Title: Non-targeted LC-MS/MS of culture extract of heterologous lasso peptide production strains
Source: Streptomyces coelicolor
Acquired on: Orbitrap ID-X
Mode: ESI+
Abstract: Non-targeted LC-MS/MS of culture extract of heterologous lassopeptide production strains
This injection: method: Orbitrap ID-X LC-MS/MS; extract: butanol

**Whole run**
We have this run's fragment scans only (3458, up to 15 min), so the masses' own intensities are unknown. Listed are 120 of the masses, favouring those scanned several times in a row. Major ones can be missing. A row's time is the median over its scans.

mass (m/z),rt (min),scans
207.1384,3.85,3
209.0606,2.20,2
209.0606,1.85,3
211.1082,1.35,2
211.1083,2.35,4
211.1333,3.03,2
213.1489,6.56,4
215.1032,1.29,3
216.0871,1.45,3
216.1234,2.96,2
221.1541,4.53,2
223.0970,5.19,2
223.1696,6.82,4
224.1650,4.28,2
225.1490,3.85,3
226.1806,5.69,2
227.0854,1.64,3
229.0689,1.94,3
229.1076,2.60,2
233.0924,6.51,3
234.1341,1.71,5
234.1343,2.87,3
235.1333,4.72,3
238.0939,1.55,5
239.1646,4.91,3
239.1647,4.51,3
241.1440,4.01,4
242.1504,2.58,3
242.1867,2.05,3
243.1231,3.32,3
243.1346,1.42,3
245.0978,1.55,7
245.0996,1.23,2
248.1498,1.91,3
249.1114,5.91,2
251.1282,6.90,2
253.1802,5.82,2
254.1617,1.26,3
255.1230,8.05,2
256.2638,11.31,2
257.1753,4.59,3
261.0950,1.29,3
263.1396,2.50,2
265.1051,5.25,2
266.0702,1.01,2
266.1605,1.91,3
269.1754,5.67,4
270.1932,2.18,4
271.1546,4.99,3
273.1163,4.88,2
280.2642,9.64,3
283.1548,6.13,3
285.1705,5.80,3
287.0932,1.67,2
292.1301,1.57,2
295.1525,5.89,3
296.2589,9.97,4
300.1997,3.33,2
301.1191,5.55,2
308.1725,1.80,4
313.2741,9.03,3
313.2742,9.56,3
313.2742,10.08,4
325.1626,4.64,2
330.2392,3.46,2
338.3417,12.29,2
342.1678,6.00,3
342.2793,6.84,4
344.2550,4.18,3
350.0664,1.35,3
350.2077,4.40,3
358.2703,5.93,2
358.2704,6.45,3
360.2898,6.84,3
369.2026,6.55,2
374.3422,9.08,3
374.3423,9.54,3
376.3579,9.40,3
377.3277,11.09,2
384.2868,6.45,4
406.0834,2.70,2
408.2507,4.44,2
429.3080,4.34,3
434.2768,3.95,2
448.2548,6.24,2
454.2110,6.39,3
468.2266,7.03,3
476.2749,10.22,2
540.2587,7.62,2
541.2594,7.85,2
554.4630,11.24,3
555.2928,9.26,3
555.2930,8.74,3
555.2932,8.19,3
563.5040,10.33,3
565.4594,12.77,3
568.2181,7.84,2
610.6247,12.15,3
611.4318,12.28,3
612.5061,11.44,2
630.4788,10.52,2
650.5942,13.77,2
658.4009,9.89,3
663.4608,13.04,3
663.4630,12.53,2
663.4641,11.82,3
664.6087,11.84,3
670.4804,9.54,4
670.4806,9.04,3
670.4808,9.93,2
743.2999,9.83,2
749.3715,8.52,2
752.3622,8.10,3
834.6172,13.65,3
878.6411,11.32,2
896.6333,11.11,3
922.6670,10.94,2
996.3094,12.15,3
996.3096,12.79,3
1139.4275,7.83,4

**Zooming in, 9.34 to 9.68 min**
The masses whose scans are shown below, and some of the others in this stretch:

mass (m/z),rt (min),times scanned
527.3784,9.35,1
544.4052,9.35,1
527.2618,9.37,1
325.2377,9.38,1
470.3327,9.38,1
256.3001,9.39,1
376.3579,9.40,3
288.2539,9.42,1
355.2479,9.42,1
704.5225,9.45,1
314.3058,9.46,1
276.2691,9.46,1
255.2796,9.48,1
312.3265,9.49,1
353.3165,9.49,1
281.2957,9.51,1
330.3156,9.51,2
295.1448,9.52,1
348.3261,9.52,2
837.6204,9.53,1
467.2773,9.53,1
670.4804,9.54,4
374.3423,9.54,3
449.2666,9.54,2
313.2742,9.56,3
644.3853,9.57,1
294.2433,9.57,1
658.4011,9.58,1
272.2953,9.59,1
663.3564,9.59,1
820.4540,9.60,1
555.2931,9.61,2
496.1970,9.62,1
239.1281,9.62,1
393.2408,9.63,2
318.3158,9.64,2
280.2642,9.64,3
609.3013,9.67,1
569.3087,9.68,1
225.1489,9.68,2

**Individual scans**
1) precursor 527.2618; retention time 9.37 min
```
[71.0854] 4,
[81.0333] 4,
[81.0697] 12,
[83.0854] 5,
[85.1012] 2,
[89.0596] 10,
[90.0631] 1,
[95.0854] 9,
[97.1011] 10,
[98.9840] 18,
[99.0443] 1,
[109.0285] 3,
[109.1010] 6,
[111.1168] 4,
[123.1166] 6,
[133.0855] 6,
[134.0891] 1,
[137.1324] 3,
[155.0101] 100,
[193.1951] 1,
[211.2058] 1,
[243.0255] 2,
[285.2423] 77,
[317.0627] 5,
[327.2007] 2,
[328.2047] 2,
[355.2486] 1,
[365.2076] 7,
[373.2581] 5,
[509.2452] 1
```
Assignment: Tentatively the lipid LPI 14:0 (C23H45O12P, [M+H-H2O]+).
Peaks: 81.0333: C5H5O+ | 81.0697: C6H9+ | 83.0854: C6H11+ | 89.0596: C4H9O2+ | 95.0854: C7H11+ | 97.1011: C7H13+ | 98.9840: H4O4P+ | 109.1010: C8H13+ | 111.1168: C8H15+ | 123.1166: C9H15+ | 133.0855: C6H13O3+ | 155.0101: C3H8O5P+ | 285.2423: C17H33O3+ | 317.0627: C9H18O10P+ | 365.2076: C17H34O6P+ (C6H10O5 lost) | 373.2581: C20H37O6+ (C3H7O5P lost)

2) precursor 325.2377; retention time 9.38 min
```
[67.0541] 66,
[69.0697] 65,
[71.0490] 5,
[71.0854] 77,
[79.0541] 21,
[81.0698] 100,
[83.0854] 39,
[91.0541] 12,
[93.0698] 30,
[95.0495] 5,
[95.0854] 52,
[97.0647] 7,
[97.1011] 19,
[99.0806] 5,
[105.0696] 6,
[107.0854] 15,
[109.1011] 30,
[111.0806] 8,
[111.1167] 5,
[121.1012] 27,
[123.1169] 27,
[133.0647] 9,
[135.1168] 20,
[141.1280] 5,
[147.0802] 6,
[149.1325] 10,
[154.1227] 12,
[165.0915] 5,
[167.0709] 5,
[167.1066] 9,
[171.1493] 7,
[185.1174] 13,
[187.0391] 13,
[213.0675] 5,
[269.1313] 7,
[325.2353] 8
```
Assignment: Likely formula C19H32O4 ([M+H]+, ion C19H33O4+).
Peaks: 67.0541: C5H7+ | 69.0697: C5H9+ | 71.0490: C4H7O+ | 71.0854: C5H11+ | 79.0541: C6H7+ | 81.0698: C6H9+ | 83.0854: C6H11+ | 91.0541: C7H7+ | 93.0698: C7H9+ | 95.0495: C6H7O+ | 95.0854: C7H11+ | 97.0647: C6H9O+ | 97.1011: C7H13+ | 99.0806: C6H11O+ | 105.0696: C8H9+ | 107.0854: C8H11+ | 109.1011: C8H13+ | 111.0806: C7H11O+ | 111.1167: C8H15+ | 121.1012: C9H13+ | 123.1169: C9H15+ | 133.0647: C9H9O+ | 135.1168: C10H15+ (C9H18O4 lost) | 141.1280: C9H17O+ (C10H16O3 lost) | 147.0802: C10H11O+ | 149.1325: C11H17+ (C8H16O4 lost) | 165.0915: C10H13O2+ (C9H20O2 lost) | 167.0709: C9H11O3+ (C10H22O lost) | 167.1066: C10H15O2+ (C9H18O2 lost) | 185.1174: C10H17O3+ (C9H16O lost) | 325.2353: C19H33O4+ precursor

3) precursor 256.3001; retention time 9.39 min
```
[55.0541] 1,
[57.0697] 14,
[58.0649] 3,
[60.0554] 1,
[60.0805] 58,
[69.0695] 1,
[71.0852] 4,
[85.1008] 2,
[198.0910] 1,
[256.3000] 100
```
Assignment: Level 3: C17H38N | [M]+ | Trimethyltetradecylammonium or isomer | CCCCCCCCCCCCCC[N+](C)(C)C Chain isomers are possible.
Peaks: 55.0541: C4H7+ | 57.0697: C4H9+ (C13H29N lost) | 58.0649: C3H8N+ (C14H30 lost) | 60.0805: C3H10N+ (C14H28 lost) | 69.0695: C5H9+ | 71.0852: C5H11+ (C12H27N lost) | 85.1008: C6H13+ (C11H25N lost) | 256.3000: C17H38N+ precursor

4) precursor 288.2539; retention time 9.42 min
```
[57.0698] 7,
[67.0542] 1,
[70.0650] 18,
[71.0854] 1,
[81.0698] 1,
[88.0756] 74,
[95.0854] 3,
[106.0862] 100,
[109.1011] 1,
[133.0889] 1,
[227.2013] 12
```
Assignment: [M+H]+, C16H33NO3, C(CCCCC)CCCCCC(=O)N(CCO)CCO, Lauryl diethanolamide [level 2] Branching and double-bond position are not determined by this spectrum.
Peaks: 57.0698: C4H9+ | 67.0542: C5H7+ | 70.0650: C4H8N+ | 71.0854: C5H11+ | 81.0698: C6H9+ | 88.0756: C4H10NO+ | 95.0854: C7H11+ | 106.0862: C4H12NO2+ (C12H22O lost) | 109.1011: C8H13+ | 227.2013: C14H27O2+ (C2H7NO lost)

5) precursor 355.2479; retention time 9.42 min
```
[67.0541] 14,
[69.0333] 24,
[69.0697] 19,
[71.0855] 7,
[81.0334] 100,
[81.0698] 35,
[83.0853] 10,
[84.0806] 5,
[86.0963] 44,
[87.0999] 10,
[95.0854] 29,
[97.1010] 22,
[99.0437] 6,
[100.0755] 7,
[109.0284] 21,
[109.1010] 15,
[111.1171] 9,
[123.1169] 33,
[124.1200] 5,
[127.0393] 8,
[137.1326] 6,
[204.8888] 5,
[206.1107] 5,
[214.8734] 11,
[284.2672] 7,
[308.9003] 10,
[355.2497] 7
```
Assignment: Low-mass fragments fit 137.1326 C10H17+, 127.0393 C6H7O3+, 123.1169 C9H15+, 111.1171 C8H15+, 109.1010 C8H13+, 109.0284 C6H5O2+, 100.0755 C5H10NO+, 99.0437 C5H7O2+, 97.1010 C7H13+, 95.0854 C7H11+, 86.0963 C5H12N+, 84.0806 C5H10N+, 83.0853 C6H11+, 81.0698 C6H9+, 81.0334 C5H5O+, 71.0855 C5H11+, 69.0697 C5H9+, 69.0333 C4H5O+, 67.0541 C5H7+. Possible markers: 86.0963 (leucine or isoleucine immonium). Formula: undetermined. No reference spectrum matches.

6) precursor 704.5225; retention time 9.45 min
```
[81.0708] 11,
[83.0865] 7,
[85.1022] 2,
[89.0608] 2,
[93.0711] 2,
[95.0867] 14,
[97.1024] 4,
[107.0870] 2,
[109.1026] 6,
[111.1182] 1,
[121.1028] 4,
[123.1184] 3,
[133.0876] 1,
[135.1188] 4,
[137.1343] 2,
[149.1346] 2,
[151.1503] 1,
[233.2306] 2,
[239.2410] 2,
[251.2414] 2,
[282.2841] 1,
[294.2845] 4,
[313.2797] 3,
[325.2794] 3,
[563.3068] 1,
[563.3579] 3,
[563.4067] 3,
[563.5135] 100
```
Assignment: The ion is C38H75NO8P+. Likely class: Glycerophospholipids.
Peaks: 563.5135: C33H72O4P+ (C5H3NO4 lost)

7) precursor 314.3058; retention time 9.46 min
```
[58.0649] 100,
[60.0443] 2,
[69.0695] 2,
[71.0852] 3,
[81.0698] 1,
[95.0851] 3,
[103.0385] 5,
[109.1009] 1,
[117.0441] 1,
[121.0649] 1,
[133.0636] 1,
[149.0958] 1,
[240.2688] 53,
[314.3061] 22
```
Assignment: Likely formula C19H39NO2 ([M+H]+, ion C19H40NO2+).
Peaks: 58.0649: C3H8N+ | 240.2688: C16H34N+ (C3H6O2 lost) | 314.3061: C19H40NO2+ precursor

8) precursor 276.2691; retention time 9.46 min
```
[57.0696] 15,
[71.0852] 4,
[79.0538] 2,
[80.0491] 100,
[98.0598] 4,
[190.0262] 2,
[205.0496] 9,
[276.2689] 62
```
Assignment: The ion is C19H34N+. Likely class: Pyridines and derivatives.
Peaks: 57.0696: C4H9+ | 71.0852: C5H11+ | 80.0491: C5H6N+ (C14H28 lost) | 276.2689: C19H34N+ precursor

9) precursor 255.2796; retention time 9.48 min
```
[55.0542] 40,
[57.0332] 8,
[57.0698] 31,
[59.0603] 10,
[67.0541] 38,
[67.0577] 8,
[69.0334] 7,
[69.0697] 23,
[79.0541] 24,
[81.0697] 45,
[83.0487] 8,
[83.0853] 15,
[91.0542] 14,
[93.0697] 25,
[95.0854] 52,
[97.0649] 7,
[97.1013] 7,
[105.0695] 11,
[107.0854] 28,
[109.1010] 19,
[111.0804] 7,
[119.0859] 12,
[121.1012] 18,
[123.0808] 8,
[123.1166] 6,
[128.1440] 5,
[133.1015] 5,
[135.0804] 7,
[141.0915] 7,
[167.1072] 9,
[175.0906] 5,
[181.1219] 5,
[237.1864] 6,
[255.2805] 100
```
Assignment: Ranked ion formulas (unconfirmed): C16H35N2+ 0.54. Top candidate: [M+H]+ of C16H34N2. Assuming C16H35N2+: assigned product ions: 128.1440 C8H18N+, 123.1166 C9H15+, 121.1012 C9H13+, 109.1010 C8H13+, 107.0854 C8H11+, 97.1013 C7H13+, 95.0854 C7H11+, 93.0697 C7H9+, 83.0853 C6H11+, 81.0697 C6H9+, 79.0541 C6H7+, 69.0697 C5H9+, 67.0541 C5H7+, 59.0603 C2H7N2+, 57.0698 C4H9+, 55.0542 C4H7+. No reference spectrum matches.

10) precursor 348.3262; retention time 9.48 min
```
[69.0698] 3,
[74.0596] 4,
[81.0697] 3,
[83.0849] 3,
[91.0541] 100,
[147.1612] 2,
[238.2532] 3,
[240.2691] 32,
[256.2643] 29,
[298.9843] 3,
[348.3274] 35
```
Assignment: The ion is C23H42NO+. Likely class: Benzene and substituted derivatives.
Peaks: 91.0541: C7H7+ | 240.2691: C16H34N+ (C7H8O lost) | 256.2643: C16H34NO+ (C7H8 lost) | 348.3274: C23H42NO+ precursor

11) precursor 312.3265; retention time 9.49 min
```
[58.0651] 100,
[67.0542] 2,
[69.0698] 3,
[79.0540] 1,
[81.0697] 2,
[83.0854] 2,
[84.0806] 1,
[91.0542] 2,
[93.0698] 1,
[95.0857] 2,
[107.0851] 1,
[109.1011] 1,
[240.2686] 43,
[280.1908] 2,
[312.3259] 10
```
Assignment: Likely formula C20H41NO ([M+H]+, ion C20H42NO+).
Peaks: 58.0651: C3H8N+ | 240.2686: C16H34N+ (C4H8O lost) | 312.3259: C20H42NO+ precursor

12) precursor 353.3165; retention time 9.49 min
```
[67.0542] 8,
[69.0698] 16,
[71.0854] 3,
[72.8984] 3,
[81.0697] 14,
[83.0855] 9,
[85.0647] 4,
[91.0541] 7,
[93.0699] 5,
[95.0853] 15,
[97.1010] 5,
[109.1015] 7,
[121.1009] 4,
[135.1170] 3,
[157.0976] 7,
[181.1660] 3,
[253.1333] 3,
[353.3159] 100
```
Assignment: The ion is C21H41N2O2+.
Peaks: 67.0542: C5H7+ | 69.0698: C5H9+ | 71.0854: C5H11+ | 81.0697: C6H9+ | 83.0855: C6H11+ | 85.0647: C5H9O+ | 91.0541: C7H7+ | 93.0699: C7H9+ | 95.0853: C7H11+ | 97.1010: C7H13+ | 109.1015: C8H13+ | 121.1009: C9H13+ | 135.1170: C10H15+ | 157.0976: C7H13N2O2+ (C14H28 lost) | 353.3159: C21H41N2O2+ precursor

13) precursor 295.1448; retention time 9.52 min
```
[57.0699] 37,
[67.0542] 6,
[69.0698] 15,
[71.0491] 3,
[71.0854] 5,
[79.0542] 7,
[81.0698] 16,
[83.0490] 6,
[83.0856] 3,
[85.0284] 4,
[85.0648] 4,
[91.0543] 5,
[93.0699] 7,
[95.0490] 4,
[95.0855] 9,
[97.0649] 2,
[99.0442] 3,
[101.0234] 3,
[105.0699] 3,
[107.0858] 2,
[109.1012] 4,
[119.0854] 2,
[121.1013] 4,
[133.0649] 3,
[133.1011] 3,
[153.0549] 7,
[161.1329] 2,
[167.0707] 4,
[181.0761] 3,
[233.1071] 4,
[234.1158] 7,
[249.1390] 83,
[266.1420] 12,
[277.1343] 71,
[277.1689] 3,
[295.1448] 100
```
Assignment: Likely formula C18H18N2O2 ([M+H]+, ion C18H19N2O2+).
Candidates for C18H18N2O2 [M+H]+, with the chance of each: 0.07 5,10-dihydro-9-dimethylallylphenazine-1-carboxylic acid, CC(C)=CCc1cccc2c1Nc1c(cccc1C(=O)O)N2 | 0.03 C=CC(C)(C)c1cccc2c1Nc1c(cccc1C(=O)O)N2 | 0.90 other
Peaks: 57.0699: C4H9+ | 67.0542: C5H7+ | 69.0698: C5H9+ | 71.0854: C5H11+ | 79.0542: C6H7+ | 81.0698: C6H9+ | 83.0490: C5H7O+ | 85.0284: C4H5O2+ | 85.0648: C5H9O+ | 91.0543: C7H7+ | 93.0699: C7H9+ | 95.0490: C6H7O+ | 95.0855: C7H11+ | 105.0699: C8H9+ (C10H10N2O2 lost) | 109.1012: C8H13+ (C10H6N2O2 lost) | 121.1013: C9H13+ (C9H6N2O2 lost) | 181.0761: C12H9N2+ (C6H10O2 lost) | 233.1071: C16H13N2+ (C2H6O2 lost) | 249.1390: C17H17N2+ (CH2O2 lost) | 266.1420: C17H18N2O+• | 277.1343: C18H17N2O+ (H2O lost) | 295.1448: C18H19N2O2+ precursor

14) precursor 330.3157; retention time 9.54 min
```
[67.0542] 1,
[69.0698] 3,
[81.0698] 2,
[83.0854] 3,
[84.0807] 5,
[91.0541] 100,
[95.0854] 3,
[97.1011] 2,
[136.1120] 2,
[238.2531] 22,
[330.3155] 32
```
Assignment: The ion is C23H40N+.
Peaks: 84.0807: C5H10N+ | 91.0541: C7H7+ | 238.2531: C16H32N+ (C7H8 lost) | 330.3155: C23H40N+ precursor

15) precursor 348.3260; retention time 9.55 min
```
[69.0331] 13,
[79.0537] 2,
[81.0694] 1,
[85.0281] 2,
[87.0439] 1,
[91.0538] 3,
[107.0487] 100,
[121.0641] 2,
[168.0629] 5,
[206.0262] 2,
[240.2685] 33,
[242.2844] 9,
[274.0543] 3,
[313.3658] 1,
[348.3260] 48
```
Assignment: The ion is C23H42NO+.
Peaks: 69.0331: C4H5O+ | 107.0487: C7H7O+ | 240.2685: C16H34N+ (C7H8O lost) | 242.2844: C16H36N+ (C7H6O lost) | 348.3260: C23H42NO+ precursor

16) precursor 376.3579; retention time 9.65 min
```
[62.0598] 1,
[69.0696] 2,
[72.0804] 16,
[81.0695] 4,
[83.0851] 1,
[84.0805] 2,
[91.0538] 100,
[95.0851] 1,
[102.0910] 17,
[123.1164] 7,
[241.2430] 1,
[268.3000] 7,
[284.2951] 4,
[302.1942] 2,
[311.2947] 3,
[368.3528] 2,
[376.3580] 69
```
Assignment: The ion is C25H46NO+.
Peaks: 72.0804: C4H10N+ | 91.0538: C7H7+ | 102.0910: C5H12NO+ | 123.1164: C9H15+ | 268.3000: C18H38N+ (C7H8O lost) | 284.2951: C18H38NO+ (C7H8 lost) | 376.3580: C25H46NO+ precursor

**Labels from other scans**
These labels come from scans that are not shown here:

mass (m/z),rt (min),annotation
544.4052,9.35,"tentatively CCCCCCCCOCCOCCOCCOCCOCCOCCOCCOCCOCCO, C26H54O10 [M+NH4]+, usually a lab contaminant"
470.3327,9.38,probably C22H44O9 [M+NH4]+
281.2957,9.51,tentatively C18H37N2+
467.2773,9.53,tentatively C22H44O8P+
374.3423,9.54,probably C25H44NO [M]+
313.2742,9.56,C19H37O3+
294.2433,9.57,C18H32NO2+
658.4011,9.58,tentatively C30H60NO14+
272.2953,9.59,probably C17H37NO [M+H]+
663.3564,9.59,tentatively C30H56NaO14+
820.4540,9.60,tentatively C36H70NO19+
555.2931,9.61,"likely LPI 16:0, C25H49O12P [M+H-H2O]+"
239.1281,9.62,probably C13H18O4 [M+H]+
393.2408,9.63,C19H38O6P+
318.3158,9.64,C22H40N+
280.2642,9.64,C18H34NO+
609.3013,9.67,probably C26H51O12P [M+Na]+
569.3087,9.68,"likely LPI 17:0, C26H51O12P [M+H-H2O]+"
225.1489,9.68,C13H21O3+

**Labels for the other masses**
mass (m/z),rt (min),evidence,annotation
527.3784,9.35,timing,"probably [M+H]+ of the molecule that gives 544.4052 (tentatively CCCCCCCCOCCOCCOCCOCCOCCOCCOCCOCCOCCO), usually a lab contaminant"
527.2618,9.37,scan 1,"tentatively LPI 14:0, C23H45O12P [M+H-H2O]+"
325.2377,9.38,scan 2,probably C19H32O4 [M+H]+
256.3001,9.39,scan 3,"tentatively Trimethyltetradecylammonium or an isomer, C17H38N [M]+, usually a lab contaminant"
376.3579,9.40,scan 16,C25H46NO+
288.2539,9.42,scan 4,"putatively Lauryl diethanolamide or an isomer, C16H33NO3 [M+H]+, usually a lab contaminant"
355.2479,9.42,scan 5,unassigned
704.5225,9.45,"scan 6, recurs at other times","C38H75NO8P+ (perhaps background, or a peak's tail)"
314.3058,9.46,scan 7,probably C19H39NO2 [M+H]+
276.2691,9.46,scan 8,C19H34N+
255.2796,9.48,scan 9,unassigned
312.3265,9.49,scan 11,probably C20H41NO [M+H]+
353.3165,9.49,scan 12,C21H41N2O2+
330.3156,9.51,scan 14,C23H40N+
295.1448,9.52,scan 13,probably C18H18N2O2 [M+H]+
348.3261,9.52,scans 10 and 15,C23H42NO+
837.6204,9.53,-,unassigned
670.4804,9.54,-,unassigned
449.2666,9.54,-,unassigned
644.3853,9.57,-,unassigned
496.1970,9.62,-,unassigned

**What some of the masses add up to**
- At 9.35 min, 2 masses probably come from one molecule, tentatively CCCCCCCCOCCOCCOCCOCCOCCOCCOCCOCCOCCO (C26H54O10), usually a lab contaminant: 544.4052 [M+NH4]+ and 527.3784 [M+H]+.